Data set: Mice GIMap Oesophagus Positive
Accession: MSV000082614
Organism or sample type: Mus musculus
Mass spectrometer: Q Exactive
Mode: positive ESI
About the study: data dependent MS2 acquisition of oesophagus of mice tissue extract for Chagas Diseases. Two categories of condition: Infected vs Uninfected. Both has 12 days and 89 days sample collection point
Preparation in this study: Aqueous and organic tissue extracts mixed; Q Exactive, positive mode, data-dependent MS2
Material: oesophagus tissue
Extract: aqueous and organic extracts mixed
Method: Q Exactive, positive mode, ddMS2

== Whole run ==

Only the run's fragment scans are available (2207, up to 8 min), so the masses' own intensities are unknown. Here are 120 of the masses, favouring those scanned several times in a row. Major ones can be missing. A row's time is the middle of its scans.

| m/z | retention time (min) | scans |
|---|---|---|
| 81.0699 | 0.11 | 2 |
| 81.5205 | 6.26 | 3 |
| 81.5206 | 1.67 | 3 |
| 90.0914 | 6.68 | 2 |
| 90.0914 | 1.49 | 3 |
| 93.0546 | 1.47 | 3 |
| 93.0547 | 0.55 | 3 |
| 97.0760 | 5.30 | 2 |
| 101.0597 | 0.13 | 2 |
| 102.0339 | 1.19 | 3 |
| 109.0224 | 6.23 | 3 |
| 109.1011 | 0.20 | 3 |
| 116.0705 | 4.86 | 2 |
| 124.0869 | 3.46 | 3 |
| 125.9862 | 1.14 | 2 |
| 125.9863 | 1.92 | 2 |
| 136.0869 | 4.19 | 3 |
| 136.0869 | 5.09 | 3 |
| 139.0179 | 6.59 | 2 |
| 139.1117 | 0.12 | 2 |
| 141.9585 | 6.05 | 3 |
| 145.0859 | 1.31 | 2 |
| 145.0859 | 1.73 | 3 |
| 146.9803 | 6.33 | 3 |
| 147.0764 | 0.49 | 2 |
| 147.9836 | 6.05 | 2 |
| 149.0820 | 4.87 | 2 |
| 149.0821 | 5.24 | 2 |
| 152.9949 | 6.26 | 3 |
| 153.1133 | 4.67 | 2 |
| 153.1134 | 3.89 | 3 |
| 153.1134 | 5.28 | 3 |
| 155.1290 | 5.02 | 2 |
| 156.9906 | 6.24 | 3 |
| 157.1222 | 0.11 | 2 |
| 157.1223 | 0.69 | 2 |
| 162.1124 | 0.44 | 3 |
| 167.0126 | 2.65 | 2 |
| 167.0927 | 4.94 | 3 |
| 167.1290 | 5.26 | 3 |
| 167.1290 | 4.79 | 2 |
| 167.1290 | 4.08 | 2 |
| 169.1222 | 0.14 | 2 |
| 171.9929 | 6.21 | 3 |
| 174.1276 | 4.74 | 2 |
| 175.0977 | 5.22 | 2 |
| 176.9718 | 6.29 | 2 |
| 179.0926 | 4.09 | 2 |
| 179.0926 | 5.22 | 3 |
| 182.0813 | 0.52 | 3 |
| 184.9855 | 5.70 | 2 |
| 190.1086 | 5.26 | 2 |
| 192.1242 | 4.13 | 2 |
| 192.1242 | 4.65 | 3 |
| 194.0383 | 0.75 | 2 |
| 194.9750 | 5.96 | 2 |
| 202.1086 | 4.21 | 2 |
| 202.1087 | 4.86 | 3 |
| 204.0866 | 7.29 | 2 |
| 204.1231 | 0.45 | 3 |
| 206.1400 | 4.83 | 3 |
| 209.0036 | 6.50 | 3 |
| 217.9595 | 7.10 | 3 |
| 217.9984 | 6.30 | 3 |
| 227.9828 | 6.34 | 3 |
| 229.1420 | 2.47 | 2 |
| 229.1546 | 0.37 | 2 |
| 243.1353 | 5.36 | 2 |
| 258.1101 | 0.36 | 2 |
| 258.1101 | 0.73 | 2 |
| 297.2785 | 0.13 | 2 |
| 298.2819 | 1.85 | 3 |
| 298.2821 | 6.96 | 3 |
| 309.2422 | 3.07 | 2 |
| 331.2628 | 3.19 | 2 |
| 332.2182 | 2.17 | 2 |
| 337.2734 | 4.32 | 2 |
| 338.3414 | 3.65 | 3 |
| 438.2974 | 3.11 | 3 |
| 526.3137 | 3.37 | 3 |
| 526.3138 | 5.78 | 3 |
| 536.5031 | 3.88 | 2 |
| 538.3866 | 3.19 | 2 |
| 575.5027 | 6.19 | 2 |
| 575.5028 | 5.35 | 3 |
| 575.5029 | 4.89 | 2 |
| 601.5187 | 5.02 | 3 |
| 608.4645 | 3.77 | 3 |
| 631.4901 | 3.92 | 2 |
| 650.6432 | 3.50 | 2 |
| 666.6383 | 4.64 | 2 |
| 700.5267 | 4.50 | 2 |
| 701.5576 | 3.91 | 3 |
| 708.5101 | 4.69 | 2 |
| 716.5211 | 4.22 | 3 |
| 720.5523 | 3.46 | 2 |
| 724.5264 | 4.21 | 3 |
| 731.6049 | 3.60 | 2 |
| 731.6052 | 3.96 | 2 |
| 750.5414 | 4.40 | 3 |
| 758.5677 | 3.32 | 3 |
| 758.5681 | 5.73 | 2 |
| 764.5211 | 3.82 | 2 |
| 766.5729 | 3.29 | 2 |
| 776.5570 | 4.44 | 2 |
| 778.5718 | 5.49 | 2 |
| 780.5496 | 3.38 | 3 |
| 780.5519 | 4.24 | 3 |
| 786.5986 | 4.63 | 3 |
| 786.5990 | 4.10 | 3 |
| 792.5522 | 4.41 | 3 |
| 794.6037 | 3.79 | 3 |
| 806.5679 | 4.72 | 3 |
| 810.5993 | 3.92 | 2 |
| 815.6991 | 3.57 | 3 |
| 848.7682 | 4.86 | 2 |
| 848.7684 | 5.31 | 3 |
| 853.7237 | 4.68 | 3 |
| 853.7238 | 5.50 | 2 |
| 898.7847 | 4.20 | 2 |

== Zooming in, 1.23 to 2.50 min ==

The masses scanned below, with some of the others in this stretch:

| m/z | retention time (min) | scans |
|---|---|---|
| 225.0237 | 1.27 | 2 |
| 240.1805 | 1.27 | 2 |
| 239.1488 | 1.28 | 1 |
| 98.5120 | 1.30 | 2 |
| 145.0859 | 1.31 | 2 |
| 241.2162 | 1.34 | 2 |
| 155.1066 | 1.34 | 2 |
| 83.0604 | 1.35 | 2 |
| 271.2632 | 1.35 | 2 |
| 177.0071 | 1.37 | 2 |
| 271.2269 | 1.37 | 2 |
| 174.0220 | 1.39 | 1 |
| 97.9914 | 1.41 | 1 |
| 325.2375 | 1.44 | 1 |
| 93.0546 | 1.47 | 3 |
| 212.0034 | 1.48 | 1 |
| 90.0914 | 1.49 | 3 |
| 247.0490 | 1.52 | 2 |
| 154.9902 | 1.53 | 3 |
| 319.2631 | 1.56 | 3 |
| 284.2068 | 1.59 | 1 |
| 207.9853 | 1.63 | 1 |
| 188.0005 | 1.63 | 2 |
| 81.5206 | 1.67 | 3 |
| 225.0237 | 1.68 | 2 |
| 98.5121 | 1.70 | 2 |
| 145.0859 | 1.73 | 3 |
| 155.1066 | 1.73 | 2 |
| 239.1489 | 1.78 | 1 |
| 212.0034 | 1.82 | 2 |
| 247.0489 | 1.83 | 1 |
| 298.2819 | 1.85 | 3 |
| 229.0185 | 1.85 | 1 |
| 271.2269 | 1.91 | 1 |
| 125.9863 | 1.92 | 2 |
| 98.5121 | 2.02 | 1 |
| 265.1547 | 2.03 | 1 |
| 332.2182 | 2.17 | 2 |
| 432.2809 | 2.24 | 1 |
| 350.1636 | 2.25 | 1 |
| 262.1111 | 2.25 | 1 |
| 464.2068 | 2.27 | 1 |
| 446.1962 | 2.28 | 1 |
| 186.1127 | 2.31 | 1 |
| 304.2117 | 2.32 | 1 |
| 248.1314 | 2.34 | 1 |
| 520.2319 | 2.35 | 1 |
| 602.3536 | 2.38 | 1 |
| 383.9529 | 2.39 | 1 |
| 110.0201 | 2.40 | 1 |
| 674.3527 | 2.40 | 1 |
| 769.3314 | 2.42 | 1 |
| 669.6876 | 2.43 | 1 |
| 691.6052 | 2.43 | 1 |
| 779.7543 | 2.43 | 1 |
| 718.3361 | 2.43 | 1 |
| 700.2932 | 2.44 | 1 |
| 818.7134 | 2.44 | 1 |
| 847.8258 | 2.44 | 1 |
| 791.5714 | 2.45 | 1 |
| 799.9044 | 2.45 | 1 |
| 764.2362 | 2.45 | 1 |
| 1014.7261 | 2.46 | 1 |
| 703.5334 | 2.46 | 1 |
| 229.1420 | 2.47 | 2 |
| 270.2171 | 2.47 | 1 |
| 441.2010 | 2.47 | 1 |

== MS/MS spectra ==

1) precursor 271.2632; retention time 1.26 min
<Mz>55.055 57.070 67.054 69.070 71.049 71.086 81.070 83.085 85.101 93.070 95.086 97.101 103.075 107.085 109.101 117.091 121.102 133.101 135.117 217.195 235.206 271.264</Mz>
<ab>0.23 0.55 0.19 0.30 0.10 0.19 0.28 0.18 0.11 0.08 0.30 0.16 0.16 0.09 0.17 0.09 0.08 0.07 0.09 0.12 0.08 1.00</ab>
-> Low-mass fragments fit 71.086 C5H11+, 69.070 C5H9+, 67.054 C5H7+, 57.070 C4H9+, 55.055 C4H7+.

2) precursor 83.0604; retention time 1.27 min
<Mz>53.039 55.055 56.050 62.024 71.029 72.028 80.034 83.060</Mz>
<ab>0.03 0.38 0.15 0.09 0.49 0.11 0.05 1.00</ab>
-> Neutral losses: HCN to 56.050. Likely formula C4H6N2 ([M+H]+, ion C4H7N2+).

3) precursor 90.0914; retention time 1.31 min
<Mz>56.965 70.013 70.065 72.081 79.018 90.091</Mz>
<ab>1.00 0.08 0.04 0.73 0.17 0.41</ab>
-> Neutral losses: H2O to 72.081. The ion is C4H12NO+. Much of the strong signal is not assigned to this ion.

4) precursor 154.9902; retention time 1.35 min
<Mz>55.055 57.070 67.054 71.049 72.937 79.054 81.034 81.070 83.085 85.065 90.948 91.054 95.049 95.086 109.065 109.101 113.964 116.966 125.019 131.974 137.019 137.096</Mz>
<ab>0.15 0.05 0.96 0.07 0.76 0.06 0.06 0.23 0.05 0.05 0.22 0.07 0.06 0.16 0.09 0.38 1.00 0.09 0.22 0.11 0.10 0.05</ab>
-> Reads as iron adduct ion (FeC4H7N2O+). (p = 0.91)

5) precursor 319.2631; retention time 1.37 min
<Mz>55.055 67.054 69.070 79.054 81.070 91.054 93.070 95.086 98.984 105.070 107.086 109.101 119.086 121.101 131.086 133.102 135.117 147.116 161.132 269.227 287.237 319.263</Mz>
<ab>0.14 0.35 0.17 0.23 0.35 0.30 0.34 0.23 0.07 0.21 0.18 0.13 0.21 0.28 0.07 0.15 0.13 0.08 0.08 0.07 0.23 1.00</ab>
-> Neutral losses: CH4O to 287.237. Low-mass fragments fit 121.101 C9H13+, 93.070 C7H9+, 91.054 C7H7+, 81.070 C6H9+, 67.054 C5H7+.

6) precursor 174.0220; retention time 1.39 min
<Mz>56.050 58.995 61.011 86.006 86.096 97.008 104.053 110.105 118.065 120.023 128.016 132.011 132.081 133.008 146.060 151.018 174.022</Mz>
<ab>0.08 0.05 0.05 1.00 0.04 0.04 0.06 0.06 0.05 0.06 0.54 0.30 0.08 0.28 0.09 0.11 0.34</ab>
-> Neutral losses: C2H2O to 132.011, CH2O2 to 128.016. Ion formula probably C6H8NO3S+. (p = 0.53).
Chance of each structure for C6H7NO3S [M+H]+: CC(=O)C1=NC(C(=O)O)CS1 (in silico) (0.13) | not listed (0.87)

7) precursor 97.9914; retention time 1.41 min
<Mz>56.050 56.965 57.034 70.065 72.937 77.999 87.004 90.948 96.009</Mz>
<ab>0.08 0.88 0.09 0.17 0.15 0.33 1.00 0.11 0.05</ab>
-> Reads as magnesium adduct ion (MgC2H4NS+). (p = 0.91)

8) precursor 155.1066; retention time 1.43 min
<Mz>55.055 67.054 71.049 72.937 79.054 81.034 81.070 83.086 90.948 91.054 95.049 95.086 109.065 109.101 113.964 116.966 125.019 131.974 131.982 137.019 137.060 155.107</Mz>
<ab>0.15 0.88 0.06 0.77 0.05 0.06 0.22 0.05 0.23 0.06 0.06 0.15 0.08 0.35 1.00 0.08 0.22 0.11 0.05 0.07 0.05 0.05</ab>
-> Neutral losses: CH2O2 to 109.101, C2H4O2 to 95.086. Assigned product ions: 109.101 C8H13+, 109.065 C7H9O+, 95.086 C7H11+, 81.070 C6H9+, 67.054 C5H7+, 55.055 C4H7+. Likely formula C9H14O2 ([M+H]+, ion C9H15O2+). Much of the strong signal is not assigned to this ion.

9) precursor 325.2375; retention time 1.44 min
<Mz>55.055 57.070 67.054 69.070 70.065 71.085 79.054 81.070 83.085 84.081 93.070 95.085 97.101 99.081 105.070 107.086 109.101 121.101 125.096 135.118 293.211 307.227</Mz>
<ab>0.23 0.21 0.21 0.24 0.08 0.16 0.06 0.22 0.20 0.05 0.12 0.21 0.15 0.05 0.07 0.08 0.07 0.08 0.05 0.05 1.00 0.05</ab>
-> Neutral losses: CH4O to 293.211. Tentatively the lipid FA 18:3;O2 methyl ester (C19H32O4, [M+H]+). (p = 0.64)

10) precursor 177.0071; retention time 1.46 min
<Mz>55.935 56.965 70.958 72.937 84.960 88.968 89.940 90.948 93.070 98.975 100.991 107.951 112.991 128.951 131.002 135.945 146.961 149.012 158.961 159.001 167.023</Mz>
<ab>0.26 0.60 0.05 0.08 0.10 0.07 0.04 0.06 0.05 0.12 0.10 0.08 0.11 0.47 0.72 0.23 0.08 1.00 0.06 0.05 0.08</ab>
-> Reads as inorganic or metal-containing ion. (p = 0.80)

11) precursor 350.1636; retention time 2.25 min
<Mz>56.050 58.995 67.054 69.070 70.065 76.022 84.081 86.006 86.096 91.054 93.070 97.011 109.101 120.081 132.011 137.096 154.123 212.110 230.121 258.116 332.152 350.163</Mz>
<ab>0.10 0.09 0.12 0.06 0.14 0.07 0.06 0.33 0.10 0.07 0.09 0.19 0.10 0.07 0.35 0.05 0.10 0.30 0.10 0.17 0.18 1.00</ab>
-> Neutral losses: H2O to 332.152. Likely formula C15H27NO6S ([M+H]+, ion C15H28NO6S+). (p = 0.90).
Chance of each structure for C15H27NO6S [M+H]+: O=C(CCCCCCCC1NC(C(=O)O)CS1)OCC(O)CO (in silico) (0.22) | not listed (0.78)

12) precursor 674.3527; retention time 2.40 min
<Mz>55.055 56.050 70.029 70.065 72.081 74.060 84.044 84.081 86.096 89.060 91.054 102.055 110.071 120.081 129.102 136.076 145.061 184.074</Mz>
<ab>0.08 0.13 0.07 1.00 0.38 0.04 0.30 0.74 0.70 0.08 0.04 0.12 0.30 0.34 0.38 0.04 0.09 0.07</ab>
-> Ion formula probably C37H48N5O7+. This spectrum alone may not be enough to confirm it. (p = 0.55)

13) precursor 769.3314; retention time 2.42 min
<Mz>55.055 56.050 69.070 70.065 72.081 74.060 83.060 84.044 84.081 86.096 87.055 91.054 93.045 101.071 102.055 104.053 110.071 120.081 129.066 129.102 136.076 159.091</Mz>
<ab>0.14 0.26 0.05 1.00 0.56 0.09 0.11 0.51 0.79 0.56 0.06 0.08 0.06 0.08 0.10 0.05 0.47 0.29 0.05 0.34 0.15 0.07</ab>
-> Low-mass fragments fit 86.096 C5H12N+, 84.081 C5H10N+, 84.044 C4H6NO+, 72.081 C4H10N+, 70.065 C4H8N+.

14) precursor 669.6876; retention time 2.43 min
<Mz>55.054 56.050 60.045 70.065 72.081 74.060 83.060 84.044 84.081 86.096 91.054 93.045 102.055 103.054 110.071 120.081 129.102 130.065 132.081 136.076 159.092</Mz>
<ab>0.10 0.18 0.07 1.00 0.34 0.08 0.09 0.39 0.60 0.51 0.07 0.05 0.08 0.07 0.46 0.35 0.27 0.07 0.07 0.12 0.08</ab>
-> Low-mass fragments fit 110.071 C5H8N3+, 86.096 C5H12N+, 84.081 C5H10N+, 84.044 C4H6NO+, 70.065 C4H8N+. Candidate ion formulas, none certain: C42H89N2O3+ 0.23.

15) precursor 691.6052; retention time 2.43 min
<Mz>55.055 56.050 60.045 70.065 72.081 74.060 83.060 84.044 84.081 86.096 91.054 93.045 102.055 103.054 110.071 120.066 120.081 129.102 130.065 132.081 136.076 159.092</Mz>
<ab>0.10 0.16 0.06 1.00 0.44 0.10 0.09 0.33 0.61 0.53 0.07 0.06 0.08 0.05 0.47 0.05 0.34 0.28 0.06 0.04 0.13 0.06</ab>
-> Low-mass fragments fit 110.071 C5H8N3+, 86.096 C5H12N+, 84.081 C5H10N+, 72.081 C4H10N+, 70.065 C4H8N+.

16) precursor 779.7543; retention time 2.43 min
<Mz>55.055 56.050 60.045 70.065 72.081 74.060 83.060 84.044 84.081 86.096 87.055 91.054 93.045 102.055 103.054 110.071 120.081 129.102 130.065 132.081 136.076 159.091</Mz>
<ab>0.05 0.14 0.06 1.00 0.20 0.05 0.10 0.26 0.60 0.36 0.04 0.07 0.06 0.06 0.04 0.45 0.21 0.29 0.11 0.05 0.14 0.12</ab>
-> Low-mass fragments fit 129.102 C6H13N2O+, 110.071 C5H8N3+, 86.096 C5H12N+, 84.081 C5H10N+, 70.065 C4H8N+.

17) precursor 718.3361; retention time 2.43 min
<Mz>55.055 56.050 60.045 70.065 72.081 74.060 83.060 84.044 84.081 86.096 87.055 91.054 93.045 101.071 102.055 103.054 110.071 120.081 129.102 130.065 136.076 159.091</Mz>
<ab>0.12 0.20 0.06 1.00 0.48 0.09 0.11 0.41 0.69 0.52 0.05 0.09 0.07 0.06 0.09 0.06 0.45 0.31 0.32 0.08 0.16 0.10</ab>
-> Low-mass fragments fit 110.071 C5H8N3+, 86.096 C5H12N+, 84.081 C5H10N+, 72.081 C4H10N+, 70.065 C4H8N+.

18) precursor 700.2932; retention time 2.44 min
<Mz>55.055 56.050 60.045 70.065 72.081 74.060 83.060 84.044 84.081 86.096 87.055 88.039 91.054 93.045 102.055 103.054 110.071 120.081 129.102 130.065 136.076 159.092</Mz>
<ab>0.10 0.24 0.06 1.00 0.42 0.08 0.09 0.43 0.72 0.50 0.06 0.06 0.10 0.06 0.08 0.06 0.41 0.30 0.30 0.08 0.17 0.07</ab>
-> Low-mass fragments fit 86.096 C5H12N+, 84.081 C5H10N+, 84.044 C4H6NO+, 72.081 C4H10N+, 70.065 C4H8N+. Candidate ion formulas, none certain: C31H46N3O15+ 0.11.

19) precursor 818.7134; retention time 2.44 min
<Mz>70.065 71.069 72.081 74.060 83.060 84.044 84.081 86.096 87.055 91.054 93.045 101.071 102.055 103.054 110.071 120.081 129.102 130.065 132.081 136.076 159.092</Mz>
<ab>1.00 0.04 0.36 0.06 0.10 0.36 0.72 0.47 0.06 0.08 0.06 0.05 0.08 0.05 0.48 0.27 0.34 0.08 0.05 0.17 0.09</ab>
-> Low-mass fragments fit 110.071 C5H8N3+, 86.096 C5H12N+, 84.081 C5H10N+, 72.081 C4H10N+, 70.065 C4H8N+.

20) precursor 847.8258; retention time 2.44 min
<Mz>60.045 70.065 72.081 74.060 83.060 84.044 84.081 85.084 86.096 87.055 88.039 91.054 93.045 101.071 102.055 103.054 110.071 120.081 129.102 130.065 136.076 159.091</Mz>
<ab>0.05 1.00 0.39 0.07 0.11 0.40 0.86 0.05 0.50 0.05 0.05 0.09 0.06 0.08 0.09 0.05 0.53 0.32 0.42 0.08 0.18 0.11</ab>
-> Low-mass fragments fit 129.102 C6H13N2O+, 110.071 C5H8N3+, 86.096 C5H12N+, 84.081 C5H10N+, 70.065 C4H8N+.

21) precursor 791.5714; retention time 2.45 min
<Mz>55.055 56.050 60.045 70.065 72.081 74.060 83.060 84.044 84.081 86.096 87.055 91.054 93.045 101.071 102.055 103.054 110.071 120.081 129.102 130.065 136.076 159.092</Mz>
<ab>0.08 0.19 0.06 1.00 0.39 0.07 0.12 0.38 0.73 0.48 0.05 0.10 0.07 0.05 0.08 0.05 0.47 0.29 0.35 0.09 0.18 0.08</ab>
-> Low-mass fragments fit 110.071 C5H8N3+, 86.096 C5H12N+, 84.081 C5H10N+, 72.081 C4H10N+, 70.065 C4H8N+.

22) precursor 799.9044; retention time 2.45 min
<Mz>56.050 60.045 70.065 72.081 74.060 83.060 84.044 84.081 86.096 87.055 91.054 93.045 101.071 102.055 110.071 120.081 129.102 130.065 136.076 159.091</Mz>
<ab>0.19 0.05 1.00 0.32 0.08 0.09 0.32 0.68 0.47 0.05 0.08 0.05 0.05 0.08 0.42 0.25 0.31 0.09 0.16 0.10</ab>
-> Low-mass fragments fit 110.071 C5H8N3+, 86.096 C5H12N+, 84.081 C5H10N+, 84.044 C4H6NO+, 70.065 C4H8N+.

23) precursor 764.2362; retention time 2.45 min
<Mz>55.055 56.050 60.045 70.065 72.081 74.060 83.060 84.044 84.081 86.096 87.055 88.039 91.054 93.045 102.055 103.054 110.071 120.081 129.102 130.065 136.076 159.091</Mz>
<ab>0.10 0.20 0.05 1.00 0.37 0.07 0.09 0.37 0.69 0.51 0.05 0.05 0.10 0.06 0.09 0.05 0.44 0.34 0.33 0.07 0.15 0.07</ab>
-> Low-mass fragments fit 110.071 C5H8N3+, 86.096 C5H12N+, 84.081 C5H10N+, 72.081 C4H10N+, 70.065 C4H8N+.

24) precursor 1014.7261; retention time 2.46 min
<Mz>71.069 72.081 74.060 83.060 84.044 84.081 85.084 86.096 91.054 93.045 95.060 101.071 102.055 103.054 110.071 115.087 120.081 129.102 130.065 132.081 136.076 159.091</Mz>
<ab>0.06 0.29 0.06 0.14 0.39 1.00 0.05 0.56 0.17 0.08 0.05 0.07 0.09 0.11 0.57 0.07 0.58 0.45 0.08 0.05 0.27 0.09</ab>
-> Low-mass fragments fit 129.102 C6H13N2O+, 120.081 C8H10N+, 110.071 C5H8N3+, 86.096 C5H12N+, 84.081 C5H10N+.

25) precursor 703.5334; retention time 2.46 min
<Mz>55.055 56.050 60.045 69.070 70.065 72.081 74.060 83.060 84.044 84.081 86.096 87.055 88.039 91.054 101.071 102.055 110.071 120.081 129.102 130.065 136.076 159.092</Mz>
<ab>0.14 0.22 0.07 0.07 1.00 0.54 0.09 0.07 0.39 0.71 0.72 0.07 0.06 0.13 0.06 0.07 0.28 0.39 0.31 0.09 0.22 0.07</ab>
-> Low-mass fragments fit 86.096 C5H12N+, 84.081 C5H10N+, 84.044 C4H6NO+, 72.081 C4H10N+, 70.065 C4H8N+.

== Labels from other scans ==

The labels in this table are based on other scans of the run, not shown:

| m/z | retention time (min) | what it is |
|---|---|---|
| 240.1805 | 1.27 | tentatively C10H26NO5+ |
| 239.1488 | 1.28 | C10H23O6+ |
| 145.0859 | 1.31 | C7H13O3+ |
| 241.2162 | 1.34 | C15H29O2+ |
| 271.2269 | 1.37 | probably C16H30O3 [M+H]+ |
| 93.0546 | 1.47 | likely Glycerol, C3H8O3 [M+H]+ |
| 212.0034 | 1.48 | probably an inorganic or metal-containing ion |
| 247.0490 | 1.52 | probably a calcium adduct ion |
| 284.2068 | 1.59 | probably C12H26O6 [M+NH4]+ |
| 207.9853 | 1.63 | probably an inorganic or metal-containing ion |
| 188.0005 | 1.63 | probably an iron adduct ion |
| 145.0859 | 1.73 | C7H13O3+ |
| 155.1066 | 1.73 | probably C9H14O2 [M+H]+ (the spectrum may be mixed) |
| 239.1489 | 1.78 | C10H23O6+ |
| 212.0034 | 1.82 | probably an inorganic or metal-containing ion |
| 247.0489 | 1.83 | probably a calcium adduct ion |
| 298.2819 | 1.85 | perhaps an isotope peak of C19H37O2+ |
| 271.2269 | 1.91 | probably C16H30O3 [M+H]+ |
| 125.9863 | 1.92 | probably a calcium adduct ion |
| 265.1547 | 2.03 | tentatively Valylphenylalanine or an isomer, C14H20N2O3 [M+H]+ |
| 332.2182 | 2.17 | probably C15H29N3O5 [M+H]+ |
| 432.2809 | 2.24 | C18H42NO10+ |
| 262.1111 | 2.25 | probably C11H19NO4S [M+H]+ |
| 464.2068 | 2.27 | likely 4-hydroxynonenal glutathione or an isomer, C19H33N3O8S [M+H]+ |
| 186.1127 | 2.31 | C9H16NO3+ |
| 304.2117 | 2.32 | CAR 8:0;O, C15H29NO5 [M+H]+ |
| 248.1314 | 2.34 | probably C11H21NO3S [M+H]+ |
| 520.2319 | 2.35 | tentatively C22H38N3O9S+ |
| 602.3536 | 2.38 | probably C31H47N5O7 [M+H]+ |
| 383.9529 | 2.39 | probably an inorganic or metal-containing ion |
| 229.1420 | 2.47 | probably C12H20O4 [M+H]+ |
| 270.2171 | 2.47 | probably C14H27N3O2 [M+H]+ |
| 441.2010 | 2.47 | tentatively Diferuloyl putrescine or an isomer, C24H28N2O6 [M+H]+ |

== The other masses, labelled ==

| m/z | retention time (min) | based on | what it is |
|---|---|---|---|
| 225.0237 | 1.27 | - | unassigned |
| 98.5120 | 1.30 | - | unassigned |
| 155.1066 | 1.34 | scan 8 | probably C9H14O2 [M+H]+ (the spectrum may be mixed) |
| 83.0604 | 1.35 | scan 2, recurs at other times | probably C4H6N2 [M+H]+ (perhaps background, or a peak's tail) |
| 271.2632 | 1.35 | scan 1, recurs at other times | unassigned (perhaps background, or a peak's tail) |
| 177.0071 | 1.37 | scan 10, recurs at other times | probably an inorganic or metal-containing ion (perhaps background, or a peak's tail) |
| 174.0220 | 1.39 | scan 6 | tentatively C6H8NO3S+ |
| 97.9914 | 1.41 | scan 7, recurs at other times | probably a magnesium adduct ion (perhaps background, or a peak's tail) |
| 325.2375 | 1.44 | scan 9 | tentatively FA 18:3;O2 methyl ester, C19H32O4 [M+H]+ |
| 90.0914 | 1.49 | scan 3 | probably C4H12NO+ (the spectrum may be mixed) |
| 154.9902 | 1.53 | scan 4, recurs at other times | probably an iron adduct ion (perhaps background, or a peak's tail) |
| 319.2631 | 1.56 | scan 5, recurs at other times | unassigned (perhaps background, or a peak's tail) |
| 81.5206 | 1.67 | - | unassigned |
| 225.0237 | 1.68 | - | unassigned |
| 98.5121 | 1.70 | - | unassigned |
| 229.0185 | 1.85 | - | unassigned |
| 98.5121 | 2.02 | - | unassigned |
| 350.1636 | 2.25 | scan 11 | probably C15H27NO6S [M+H]+ |
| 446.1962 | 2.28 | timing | probably [M+H-H2O]+ of the molecule that gives 464.2068 (likely 4-hydroxynonenal glutathione or an isomer) |
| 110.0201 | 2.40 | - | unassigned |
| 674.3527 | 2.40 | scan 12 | tentatively C37H48N5O7+ |
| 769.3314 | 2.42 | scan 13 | unassigned |
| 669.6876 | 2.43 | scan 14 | unassigned |
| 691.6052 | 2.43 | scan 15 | unassigned |
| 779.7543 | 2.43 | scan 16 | unassigned |
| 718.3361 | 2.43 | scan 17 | unassigned |
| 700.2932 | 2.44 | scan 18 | unassigned |
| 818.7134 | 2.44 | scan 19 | unassigned |
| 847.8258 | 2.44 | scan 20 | unassigned |
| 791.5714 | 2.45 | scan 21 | unassigned |
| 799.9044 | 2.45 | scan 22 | unassigned |
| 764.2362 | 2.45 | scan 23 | unassigned |
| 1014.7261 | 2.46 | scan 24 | unassigned |
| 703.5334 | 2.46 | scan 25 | unassigned |

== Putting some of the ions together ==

- At 2.27 min, 2 masses probably come from one molecule, likely 4-hydroxynonenal glutathione or an isomer (C19H33N3O8S): 464.2068 [M+H]+ and 446.1962 [M+H-H2O]+.